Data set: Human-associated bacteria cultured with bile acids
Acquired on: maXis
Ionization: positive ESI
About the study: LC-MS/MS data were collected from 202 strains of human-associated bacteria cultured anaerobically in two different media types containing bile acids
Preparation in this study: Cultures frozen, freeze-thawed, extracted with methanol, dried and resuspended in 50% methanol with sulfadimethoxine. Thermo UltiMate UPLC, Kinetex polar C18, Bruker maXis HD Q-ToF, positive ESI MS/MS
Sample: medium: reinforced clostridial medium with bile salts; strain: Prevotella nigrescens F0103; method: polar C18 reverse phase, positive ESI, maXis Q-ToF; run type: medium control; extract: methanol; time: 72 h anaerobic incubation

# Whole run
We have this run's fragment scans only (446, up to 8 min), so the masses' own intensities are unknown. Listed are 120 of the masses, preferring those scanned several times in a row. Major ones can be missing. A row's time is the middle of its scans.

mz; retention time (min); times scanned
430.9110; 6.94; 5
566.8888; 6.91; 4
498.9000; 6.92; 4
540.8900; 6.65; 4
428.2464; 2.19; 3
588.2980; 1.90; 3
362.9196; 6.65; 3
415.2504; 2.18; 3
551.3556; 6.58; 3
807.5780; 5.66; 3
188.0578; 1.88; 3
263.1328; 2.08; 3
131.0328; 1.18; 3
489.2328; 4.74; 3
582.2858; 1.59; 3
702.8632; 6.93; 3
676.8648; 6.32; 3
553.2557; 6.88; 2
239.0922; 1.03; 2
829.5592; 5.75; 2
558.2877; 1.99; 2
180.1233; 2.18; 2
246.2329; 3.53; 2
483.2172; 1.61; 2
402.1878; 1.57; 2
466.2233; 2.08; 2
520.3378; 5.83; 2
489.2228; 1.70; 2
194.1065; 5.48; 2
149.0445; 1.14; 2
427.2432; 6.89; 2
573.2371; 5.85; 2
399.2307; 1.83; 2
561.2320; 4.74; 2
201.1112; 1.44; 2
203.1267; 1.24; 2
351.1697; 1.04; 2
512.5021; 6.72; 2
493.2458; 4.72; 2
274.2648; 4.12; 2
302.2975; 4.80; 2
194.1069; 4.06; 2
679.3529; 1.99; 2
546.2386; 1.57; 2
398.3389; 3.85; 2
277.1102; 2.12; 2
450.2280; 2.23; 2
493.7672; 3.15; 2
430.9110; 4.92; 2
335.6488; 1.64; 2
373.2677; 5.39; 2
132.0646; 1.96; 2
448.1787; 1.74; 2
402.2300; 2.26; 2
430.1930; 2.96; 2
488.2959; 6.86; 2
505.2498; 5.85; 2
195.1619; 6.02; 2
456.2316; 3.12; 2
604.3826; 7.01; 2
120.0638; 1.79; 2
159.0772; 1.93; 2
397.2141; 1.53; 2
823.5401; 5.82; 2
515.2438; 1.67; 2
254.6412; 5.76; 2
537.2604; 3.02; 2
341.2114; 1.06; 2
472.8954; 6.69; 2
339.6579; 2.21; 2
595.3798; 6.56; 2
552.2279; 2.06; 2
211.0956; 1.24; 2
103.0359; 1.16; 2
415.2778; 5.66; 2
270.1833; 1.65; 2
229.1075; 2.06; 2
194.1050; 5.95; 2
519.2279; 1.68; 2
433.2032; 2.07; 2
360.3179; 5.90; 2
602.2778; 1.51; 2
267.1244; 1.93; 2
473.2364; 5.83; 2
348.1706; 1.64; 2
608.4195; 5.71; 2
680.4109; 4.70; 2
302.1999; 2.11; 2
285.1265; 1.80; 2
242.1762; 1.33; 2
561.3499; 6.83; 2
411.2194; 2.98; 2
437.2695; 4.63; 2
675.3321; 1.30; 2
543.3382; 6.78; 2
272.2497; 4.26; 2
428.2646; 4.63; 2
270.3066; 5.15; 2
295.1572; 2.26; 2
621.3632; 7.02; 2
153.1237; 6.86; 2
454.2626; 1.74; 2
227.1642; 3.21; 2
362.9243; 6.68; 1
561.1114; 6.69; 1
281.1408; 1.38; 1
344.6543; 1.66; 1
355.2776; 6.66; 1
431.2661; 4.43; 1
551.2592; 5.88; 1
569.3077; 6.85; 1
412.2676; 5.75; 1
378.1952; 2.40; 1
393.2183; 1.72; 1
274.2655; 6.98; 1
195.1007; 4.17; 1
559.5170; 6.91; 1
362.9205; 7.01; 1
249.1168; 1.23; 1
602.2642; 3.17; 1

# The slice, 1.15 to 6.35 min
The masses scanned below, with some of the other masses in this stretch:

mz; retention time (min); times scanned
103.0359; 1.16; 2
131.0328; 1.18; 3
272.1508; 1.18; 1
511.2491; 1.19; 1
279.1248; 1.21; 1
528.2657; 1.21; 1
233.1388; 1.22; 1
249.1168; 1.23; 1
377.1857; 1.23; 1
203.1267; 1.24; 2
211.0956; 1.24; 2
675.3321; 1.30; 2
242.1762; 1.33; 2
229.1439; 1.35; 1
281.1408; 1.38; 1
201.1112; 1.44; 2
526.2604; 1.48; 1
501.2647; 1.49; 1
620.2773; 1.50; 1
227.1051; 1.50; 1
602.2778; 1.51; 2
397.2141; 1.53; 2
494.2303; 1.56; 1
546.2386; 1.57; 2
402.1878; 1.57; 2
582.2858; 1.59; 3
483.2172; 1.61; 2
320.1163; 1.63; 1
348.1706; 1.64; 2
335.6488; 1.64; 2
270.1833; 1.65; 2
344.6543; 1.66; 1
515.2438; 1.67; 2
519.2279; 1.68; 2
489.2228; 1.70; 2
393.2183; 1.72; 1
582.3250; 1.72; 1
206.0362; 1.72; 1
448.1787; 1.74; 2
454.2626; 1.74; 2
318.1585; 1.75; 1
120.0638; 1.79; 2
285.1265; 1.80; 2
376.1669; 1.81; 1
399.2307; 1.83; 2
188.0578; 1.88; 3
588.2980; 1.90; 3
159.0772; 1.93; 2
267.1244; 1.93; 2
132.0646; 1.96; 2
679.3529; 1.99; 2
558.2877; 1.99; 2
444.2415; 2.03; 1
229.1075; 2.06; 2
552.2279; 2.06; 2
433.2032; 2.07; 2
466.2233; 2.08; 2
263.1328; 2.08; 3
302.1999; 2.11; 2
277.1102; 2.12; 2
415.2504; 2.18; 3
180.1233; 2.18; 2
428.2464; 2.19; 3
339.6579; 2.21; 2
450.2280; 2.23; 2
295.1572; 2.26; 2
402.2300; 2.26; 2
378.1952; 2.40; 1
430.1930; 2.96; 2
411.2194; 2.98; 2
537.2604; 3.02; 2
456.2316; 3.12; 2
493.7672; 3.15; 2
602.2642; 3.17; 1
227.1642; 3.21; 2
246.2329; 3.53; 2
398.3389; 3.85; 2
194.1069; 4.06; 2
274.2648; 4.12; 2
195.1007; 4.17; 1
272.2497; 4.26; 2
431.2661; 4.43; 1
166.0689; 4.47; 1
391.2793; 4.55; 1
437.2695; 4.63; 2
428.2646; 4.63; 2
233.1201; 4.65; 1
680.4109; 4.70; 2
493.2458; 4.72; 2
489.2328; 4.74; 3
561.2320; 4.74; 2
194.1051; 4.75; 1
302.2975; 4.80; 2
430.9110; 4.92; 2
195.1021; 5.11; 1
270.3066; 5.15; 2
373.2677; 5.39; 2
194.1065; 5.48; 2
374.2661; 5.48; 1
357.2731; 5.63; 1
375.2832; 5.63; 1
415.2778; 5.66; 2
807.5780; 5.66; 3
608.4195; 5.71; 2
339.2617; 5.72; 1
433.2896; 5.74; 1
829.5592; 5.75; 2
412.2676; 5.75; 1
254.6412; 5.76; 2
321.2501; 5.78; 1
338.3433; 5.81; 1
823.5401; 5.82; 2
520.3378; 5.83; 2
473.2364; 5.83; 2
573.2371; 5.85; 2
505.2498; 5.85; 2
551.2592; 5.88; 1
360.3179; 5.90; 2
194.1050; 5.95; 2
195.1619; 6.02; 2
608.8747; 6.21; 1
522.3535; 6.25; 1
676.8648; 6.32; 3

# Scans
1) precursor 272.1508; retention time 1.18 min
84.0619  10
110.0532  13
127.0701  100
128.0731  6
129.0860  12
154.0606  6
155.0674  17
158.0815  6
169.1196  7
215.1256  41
Low-mass fragments fit 158.0815 C7H12NO3+. Formula: undetermined. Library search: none.

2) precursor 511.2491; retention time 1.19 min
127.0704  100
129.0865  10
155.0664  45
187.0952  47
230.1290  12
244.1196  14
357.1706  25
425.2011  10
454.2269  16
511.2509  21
Ion formula probably C22H35N6O8+. A better scan would help confirm this.
Peaks: 155.0664: C3H11N2O5+ | 230.1290: C13H16N3O+ | 244.1196: C12H14N5O+ | 425.2011: C19H29N4O7+ loss of C3H6N2O | 454.2269: C20H32N5O7+ loss of C2H3NO | 511.2509: C22H35N6O8+ precursor
Candidates for C22H34N6O8 [M+H]+, with the chance of each: CC(NC(=O)C1CCCN1C(=O)CNC(=O)C1CC(O)CN1C(=O)C1CCCN1C(=O)CN)C(=O)O 28% | not listed 72%

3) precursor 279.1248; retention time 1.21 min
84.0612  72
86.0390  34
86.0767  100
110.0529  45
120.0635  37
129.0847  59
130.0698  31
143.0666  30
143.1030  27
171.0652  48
Formula: undetermined. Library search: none.

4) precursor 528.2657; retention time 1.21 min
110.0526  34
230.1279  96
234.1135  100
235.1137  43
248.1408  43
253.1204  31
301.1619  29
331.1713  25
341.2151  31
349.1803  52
Likely formula C23H37N5O9 ([M+H]+, ion C23H38N5O9+). A better scan would help confirm this.
Peaks: 230.1279: C13H16N3O+ | 234.1135: C13H16NO3+ | 253.1204: C15H15N3O+• | 301.1619: C10H25N2O8+ | 331.1713: C11H27N2O9+ | 349.1803: C21H23N3O2+•
Candidates for C23H37N5O9 [M+H]+, with the chance of each: CC(C)CC(NCC(=O)C(O)C(O)C(O)CO)C(=O)NC(Cc1cnc[nH]1)C(=O)N1CCCC1C(=O)O (in silico) 12% | not listed 88%

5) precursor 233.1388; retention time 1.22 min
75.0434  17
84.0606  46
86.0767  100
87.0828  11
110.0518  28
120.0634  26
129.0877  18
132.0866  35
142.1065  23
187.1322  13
Neutral losses: CH2O2 to 187.1322. Low-mass fragments fit 75.0434 C3H7O2+. Formula: undetermined. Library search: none.

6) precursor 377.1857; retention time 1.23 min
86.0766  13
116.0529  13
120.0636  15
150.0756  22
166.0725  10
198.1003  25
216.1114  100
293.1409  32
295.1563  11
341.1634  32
Neutral losses: 2 H2O to 341.1634. Candidate ion formulas, none certain: C15H29N4O5S+ 0.11. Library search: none.

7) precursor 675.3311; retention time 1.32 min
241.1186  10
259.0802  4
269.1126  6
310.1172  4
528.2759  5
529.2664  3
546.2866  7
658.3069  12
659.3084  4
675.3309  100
Likely formula C27H46N8O12 ([M+H]+, ion C27H47N8O12+). A better scan would help confirm this.
Peaks: 259.0802: C11H15O7+ | 269.1126: C12H17N2O5+ | 546.2866: C22H40N7O9+ | 658.3069: C27H44N7O12+ loss of NH3
Candidates for C27H46N8O12 [M+H]+, with the chance of each: CC(C)CC(NC(=O)C(CCC(=O)O)NC(=O)C(N)CCCN=C(N)N)C(=O)NC(CCC(=O)O)C(=O)NC(CCC(=O)O)C(=O)O 12% | CCC(C)C(NC(=O)C(CCC(=O)O)NC(=O)C(N)CCCNC(=N)N)C(=O)NC(CCC(=O)O)C(=O)NC(CCC(=O)O)C(=O)O (in silico) 3% | not listed 85%

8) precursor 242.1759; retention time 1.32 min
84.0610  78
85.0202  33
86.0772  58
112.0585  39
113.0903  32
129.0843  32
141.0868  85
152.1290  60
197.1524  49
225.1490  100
Ion formula probably C13H24NO3+. Some main peaks are unassigned, so the spectrum may be mixed.

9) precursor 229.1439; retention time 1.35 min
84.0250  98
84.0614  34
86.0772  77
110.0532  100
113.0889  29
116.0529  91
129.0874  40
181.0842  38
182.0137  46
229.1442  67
Formula: undetermined. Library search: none.

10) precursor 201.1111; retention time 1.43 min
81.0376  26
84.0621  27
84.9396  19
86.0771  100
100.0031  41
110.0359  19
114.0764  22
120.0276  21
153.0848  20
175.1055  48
Formula: undetermined. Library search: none.

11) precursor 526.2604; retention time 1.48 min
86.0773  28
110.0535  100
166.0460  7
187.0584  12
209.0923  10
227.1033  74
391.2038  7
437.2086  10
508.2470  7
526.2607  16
Ion formula probably C22H36N7O8+. A better scan would help confirm this. Some main peaks are unassigned, so the spectrum may be mixed.

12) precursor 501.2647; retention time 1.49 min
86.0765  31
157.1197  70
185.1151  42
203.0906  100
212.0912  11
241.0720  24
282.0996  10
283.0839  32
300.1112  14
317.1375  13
Ion formula probably C21H37N6O8+. A better scan would help confirm this.
Peaks: 185.1151: C6H13N6O+ | 203.0906: C9H15O5+ | 212.0912: C10H14NO4+
Candidates for C21H36N6O8 [M+H]+, with the chance of each: CC(C)CC(NC(=O)C(C)N)C(=O)NC(CC(N)=O)C(=O)NC(CO)C(=O)N1CCCC1C(=O)O 10% | CCC(C)C(N)C(=O)NC(C)C(=O)NCC(=O)NCC(=O)N1CCCC1C(=O)NC(CO)C(=O)O 6% | not listed 84%

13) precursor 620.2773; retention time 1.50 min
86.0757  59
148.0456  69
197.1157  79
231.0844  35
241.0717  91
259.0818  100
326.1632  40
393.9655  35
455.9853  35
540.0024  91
Likely formula C25H41N5O13 ([M+H]+, ion C25H42N5O13+). A better scan would help confirm this.
Peaks: 197.1157: C9H15N3O2+• | 231.0844: C8H13N3O5+•

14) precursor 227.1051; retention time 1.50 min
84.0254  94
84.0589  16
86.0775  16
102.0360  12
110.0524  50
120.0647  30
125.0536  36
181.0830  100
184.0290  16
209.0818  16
Low-mass fragments fit 120.0647 C4H10NO3+. Formula: undetermined. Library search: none.

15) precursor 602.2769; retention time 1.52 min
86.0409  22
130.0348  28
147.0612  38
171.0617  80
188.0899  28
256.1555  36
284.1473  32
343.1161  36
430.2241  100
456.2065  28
Likely formula C24H39N7O11 ([M+H]+, ion C24H40N7O11+). A better scan would help confirm this.
Peaks: 284.1473: C10H18N7O3+ | 430.2241: C13H32N7O9+

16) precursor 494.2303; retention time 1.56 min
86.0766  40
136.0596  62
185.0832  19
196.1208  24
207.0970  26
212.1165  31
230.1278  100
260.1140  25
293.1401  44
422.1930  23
Formula: undetermined. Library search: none.

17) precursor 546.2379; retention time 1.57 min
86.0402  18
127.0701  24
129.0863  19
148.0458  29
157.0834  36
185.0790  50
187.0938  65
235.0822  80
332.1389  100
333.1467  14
Ion formula probably C22H36N5O11+. A better scan would help confirm this.

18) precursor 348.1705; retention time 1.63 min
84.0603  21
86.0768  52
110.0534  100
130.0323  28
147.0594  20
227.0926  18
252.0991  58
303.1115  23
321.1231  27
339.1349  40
Neutral losses: C2H7N to 303.1115. Formula: undetermined. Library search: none.

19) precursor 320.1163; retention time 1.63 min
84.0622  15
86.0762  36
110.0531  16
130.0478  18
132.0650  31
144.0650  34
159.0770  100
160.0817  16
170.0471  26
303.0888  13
Neutral losses: NH3 to 303.0888. Low-mass fragments fit 144.0650 C6H10NO3+, 132.0650 C5H10NO3+. Formula: undetermined. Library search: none.

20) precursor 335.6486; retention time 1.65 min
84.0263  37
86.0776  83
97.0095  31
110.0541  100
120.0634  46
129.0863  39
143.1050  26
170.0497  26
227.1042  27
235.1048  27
Formula: undetermined. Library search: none.

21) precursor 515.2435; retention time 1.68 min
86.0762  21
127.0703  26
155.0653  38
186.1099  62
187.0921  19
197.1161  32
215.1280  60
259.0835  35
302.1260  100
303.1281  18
Ion formula probably C21H35N6O9+. A better scan would help confirm this.
Peaks: 155.0653: C3H11N2O5+ | 259.0835: C12H11N4O3+ | 302.1260: C16H18N2O4+•

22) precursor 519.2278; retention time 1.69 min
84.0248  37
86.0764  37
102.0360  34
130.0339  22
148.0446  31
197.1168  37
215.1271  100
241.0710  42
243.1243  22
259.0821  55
Likely formula C21H34N4O11 ([M+H]+, ion C21H35N4O11+). A better scan would help confirm this.
Peaks: 197.1168: C11H17O3+ | 215.1271: C11H19O4+ | 243.1243: C13H15N4O+
Candidates for C21H34N4O11 [M+H]+, with the chance of each: CC(C)CC(NC(=O)C(N)CCC(=O)O)C(=O)NC(CCC(=O)O)C(=O)NC(CCC(=O)O)C(=O)O (in silico) 11% | not listed 89%

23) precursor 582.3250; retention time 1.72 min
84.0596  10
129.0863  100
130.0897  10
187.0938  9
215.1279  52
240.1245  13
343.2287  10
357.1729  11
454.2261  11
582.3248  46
Ion formula C26H44N7O8+; adduct and structure open. A better scan would help confirm this.

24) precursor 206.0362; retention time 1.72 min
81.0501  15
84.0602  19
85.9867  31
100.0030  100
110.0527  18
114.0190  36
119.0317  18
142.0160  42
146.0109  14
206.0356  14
Formula: undetermined. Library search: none.

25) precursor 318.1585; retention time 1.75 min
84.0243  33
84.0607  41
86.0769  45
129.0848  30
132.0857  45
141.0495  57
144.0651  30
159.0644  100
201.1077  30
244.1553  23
Low-mass fragments fit 144.0651 C6H10NO3+. Formula: undetermined. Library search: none.

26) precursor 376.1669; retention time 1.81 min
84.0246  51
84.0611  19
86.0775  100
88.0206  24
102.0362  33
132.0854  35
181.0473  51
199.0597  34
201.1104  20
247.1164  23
Ion formula probably C19H23FN3O4+. A better scan would help confirm this.

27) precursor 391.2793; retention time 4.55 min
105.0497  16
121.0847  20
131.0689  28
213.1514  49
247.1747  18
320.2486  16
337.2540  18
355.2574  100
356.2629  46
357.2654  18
Neutral losses: 2 H2O to 355.2574. Formula: undetermined. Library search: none.

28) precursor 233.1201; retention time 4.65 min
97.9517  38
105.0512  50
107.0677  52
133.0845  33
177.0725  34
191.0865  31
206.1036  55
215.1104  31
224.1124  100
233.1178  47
Neutral losses: H2O to 215.1104. Formula: undetermined. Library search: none.

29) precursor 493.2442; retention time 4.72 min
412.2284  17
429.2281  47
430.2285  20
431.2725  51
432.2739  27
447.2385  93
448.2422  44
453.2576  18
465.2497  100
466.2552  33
Ion formula probably C27H33N4O5+. A better scan would help confirm this.
Peaks: 429.2281: C26H29N4O2+ loss of CH2O2 + H2O | 447.2385: C26H31N4O3+ loss of CH2O2 | 465.2497: C26H33N4O4+ loss of CO

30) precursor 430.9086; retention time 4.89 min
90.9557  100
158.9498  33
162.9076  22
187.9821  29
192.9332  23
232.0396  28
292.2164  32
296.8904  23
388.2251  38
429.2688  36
Reads as inorganic or metal-containing ion.

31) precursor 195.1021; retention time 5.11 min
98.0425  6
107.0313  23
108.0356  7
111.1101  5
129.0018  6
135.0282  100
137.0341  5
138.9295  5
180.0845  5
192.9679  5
Ion formula probably C11H15O3+. A better scan would help confirm this. Some main peaks are unassigned, so the spectrum may be mixed.

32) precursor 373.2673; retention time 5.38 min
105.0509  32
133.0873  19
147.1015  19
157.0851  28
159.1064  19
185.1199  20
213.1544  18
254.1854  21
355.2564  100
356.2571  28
Ion formula probably C19H37N2O5+. A better scan would help confirm this.

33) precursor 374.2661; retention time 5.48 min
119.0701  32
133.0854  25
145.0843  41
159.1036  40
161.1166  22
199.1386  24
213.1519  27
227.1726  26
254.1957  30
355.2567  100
Low-mass fragments fit 119.0701 C5H11O3+. Formula: undetermined. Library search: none.

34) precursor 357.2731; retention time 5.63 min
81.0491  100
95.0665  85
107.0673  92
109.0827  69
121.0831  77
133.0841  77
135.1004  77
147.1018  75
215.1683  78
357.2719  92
Low-mass fragments fit 147.1018 C7H15O3+. Formula: undetermined. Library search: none.

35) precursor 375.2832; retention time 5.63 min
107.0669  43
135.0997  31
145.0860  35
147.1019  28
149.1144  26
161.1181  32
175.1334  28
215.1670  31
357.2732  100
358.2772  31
Neutral losses: H2O to 357.2732. Low-mass fragments fit 161.1181 C8H17O3+, 147.1019 C7H15O3+. Formula: undetermined. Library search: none.

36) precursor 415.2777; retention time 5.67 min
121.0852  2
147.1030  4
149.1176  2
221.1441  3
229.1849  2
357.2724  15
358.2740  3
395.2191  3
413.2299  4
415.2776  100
Low-mass fragments fit 149.1176 C7H17O3+, 121.0852 C5H13O3+. Formula: undetermined. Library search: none.

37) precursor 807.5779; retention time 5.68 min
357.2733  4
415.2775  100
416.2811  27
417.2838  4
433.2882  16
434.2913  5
Ion formula C48H80NaO8+; adduct and structure open. A better scan would help confirm this. Some main peaks are unassigned, so the spectrum may be mixed.

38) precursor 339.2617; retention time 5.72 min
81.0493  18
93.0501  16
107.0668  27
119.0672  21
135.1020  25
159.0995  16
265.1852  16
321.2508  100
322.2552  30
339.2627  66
Neutral losses: H2O to 321.2508. Low-mass fragments fit 135.1020 C6H15O3+. Formula: undetermined. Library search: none.

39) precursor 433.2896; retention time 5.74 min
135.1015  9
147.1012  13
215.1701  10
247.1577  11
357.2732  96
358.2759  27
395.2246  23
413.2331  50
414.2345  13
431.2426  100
Low-mass fragments fit 135.1015 C6H15O3+. Formula: undetermined. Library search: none.

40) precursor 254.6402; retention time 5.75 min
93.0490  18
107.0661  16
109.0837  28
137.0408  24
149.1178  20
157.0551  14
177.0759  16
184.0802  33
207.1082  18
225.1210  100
Formula: undetermined. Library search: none.

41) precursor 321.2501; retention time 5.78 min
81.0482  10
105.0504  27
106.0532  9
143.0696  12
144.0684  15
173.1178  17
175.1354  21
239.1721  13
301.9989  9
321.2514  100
Formula: undetermined. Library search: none.

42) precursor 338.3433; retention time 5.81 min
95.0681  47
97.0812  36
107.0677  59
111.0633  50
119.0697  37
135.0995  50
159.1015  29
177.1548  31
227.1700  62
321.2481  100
Ion formula probably C22H44NO+. A better scan would help confirm this. Some main peaks are unassigned, so the spectrum may be mixed.

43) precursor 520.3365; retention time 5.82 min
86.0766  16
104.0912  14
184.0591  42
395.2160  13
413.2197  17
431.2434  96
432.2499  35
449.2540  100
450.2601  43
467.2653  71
Tentatively the lipid LPC 18:2 (C26H50NO7P, [M+H]+). A better scan would help confirm this.
Peaks: 431.2434: C21H38NO6P+• | 432.2499: C21H39NO6P+ loss of C5H12O

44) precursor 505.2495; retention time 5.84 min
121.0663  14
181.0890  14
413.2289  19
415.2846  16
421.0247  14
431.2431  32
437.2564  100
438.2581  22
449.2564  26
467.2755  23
Tentatively Velusetrag, CC(C)n1c(=O)c(C(=O)NC2CC3CCC(C2)N3CC(O)CN(C)S(C)(=O)=O)cc2ccccc21 (C25H36N4O5S, [M+H]+). A better scan would help confirm this.
Peaks: 181.0890: C7H17O3S+ | 413.2289: C23H31N3O4+• | 415.2846: C24H37N3O3+• | 449.2564: C23H37N4O3S+ loss of C2O2
Candidates for C25H36N4O5S [M+H]+, with the chance of each: Velusetrag, CC(C)n1c(=O)c(C(=O)NC2CC3CCC(C2)N3CC(O)CN(C)S(C)(=O)=O)cc2ccccc21 64% | not listed 36%

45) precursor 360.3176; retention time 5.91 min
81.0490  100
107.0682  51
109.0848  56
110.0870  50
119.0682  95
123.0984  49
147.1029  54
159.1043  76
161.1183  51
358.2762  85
Formula: undetermined. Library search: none.

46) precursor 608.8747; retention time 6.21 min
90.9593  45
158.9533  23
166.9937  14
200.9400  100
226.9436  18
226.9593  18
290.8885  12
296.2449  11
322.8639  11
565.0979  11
Reads as inorganic or metal-containing ion. A better scan would help confirm this.

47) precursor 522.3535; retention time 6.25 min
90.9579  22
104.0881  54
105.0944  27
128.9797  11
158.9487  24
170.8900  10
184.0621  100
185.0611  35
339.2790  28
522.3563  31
Ion formula probably C26H53NO7P+. A better scan would help confirm this.

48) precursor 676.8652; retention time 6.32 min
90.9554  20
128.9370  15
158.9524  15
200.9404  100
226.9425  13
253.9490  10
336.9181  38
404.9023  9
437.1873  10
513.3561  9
Reads as inorganic or metal-containing ion.

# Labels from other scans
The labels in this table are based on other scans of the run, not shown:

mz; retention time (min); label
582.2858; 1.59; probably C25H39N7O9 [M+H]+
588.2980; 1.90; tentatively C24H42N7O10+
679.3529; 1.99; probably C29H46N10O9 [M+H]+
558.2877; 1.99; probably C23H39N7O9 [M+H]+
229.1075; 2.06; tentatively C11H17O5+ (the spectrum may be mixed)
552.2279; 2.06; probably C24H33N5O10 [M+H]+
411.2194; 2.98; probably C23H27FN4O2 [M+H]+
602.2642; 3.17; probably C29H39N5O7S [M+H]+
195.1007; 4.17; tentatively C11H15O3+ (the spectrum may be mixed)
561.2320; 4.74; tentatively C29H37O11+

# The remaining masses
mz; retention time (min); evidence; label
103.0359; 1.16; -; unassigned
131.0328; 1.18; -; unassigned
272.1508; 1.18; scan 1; unassigned
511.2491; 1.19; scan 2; tentatively C22H35N6O8+
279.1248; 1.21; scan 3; unassigned
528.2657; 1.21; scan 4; probably C23H37N5O9 [M+H]+
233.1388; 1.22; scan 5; unassigned
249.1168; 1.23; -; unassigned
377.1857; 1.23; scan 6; unassigned
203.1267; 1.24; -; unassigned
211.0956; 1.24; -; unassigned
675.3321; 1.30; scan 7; probably C27H46N8O12 [M+H]+
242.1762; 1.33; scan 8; tentatively C13H24NO3+ (the spectrum may be mixed)
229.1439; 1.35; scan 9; unassigned
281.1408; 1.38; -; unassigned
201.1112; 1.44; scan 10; unassigned
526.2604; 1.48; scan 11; tentatively C22H36N7O8+ (the spectrum may be mixed)
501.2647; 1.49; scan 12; tentatively C21H37N6O8+
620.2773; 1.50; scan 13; probably C25H41N5O13 [M+H]+
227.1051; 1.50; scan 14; unassigned
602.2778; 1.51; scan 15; probably C24H39N7O11 [M+H]+
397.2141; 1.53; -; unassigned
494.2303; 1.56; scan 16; unassigned
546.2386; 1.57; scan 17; tentatively C22H36N5O11+
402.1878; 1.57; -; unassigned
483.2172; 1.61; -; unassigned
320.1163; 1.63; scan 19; unassigned
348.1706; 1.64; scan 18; unassigned
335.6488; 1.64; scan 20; unassigned
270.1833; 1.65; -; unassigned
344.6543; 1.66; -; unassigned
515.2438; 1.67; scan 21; tentatively C21H35N6O9+
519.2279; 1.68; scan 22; probably C21H34N4O11 [M+H]+
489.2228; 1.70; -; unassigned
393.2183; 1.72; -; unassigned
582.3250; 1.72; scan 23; probably C26H44N7O8+
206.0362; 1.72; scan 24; unassigned
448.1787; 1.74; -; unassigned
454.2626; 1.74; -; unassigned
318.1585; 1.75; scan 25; unassigned
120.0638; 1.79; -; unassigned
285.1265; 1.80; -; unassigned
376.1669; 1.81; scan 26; tentatively C19H23FN3O4+
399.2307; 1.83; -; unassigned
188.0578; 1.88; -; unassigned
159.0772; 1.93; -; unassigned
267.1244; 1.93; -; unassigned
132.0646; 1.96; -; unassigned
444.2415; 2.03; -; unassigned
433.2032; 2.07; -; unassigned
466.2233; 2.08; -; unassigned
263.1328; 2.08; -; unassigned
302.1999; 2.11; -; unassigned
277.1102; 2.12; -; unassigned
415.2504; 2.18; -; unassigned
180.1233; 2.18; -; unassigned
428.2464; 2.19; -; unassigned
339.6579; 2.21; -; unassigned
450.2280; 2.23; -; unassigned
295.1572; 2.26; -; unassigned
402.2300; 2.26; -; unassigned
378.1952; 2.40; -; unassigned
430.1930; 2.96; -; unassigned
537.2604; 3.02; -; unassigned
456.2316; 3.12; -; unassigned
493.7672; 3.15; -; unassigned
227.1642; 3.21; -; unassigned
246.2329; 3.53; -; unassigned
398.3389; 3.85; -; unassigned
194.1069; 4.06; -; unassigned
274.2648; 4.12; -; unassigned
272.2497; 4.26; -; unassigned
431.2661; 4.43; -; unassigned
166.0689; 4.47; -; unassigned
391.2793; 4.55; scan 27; unassigned
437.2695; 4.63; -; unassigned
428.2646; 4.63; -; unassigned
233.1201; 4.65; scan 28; unassigned
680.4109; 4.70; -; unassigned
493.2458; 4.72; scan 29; tentatively C27H33N4O5+
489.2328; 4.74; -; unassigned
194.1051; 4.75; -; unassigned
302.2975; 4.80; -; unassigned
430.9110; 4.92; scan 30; probably an inorganic or metal-containing ion
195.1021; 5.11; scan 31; tentatively C11H15O3+ (the spectrum may be mixed)
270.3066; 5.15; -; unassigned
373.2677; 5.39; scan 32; tentatively C19H37N2O5+
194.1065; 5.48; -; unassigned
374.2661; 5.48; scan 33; unassigned
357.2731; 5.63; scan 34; unassigned
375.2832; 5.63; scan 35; unassigned
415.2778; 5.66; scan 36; unassigned
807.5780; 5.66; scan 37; probably C48H80NaO8+ (the spectrum may be mixed)
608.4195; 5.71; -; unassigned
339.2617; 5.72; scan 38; unassigned
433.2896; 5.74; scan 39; unassigned
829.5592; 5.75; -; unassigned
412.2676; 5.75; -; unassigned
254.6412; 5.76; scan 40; unassigned
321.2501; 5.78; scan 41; unassigned
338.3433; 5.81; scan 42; tentatively C22H44NO+ (the spectrum may be mixed)
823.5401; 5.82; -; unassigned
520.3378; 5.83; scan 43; tentatively LPC 18:2, C26H50NO7P [M+H]+
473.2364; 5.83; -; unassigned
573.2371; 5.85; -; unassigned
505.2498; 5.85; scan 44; tentatively Velusetrag, C25H36N4O5S [M+H]+
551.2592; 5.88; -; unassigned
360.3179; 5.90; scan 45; unassigned
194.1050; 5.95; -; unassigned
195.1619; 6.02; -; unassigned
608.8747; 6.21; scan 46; probably an inorganic or metal-containing ion
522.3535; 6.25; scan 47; tentatively C26H53NO7P+
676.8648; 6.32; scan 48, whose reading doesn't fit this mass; unassigned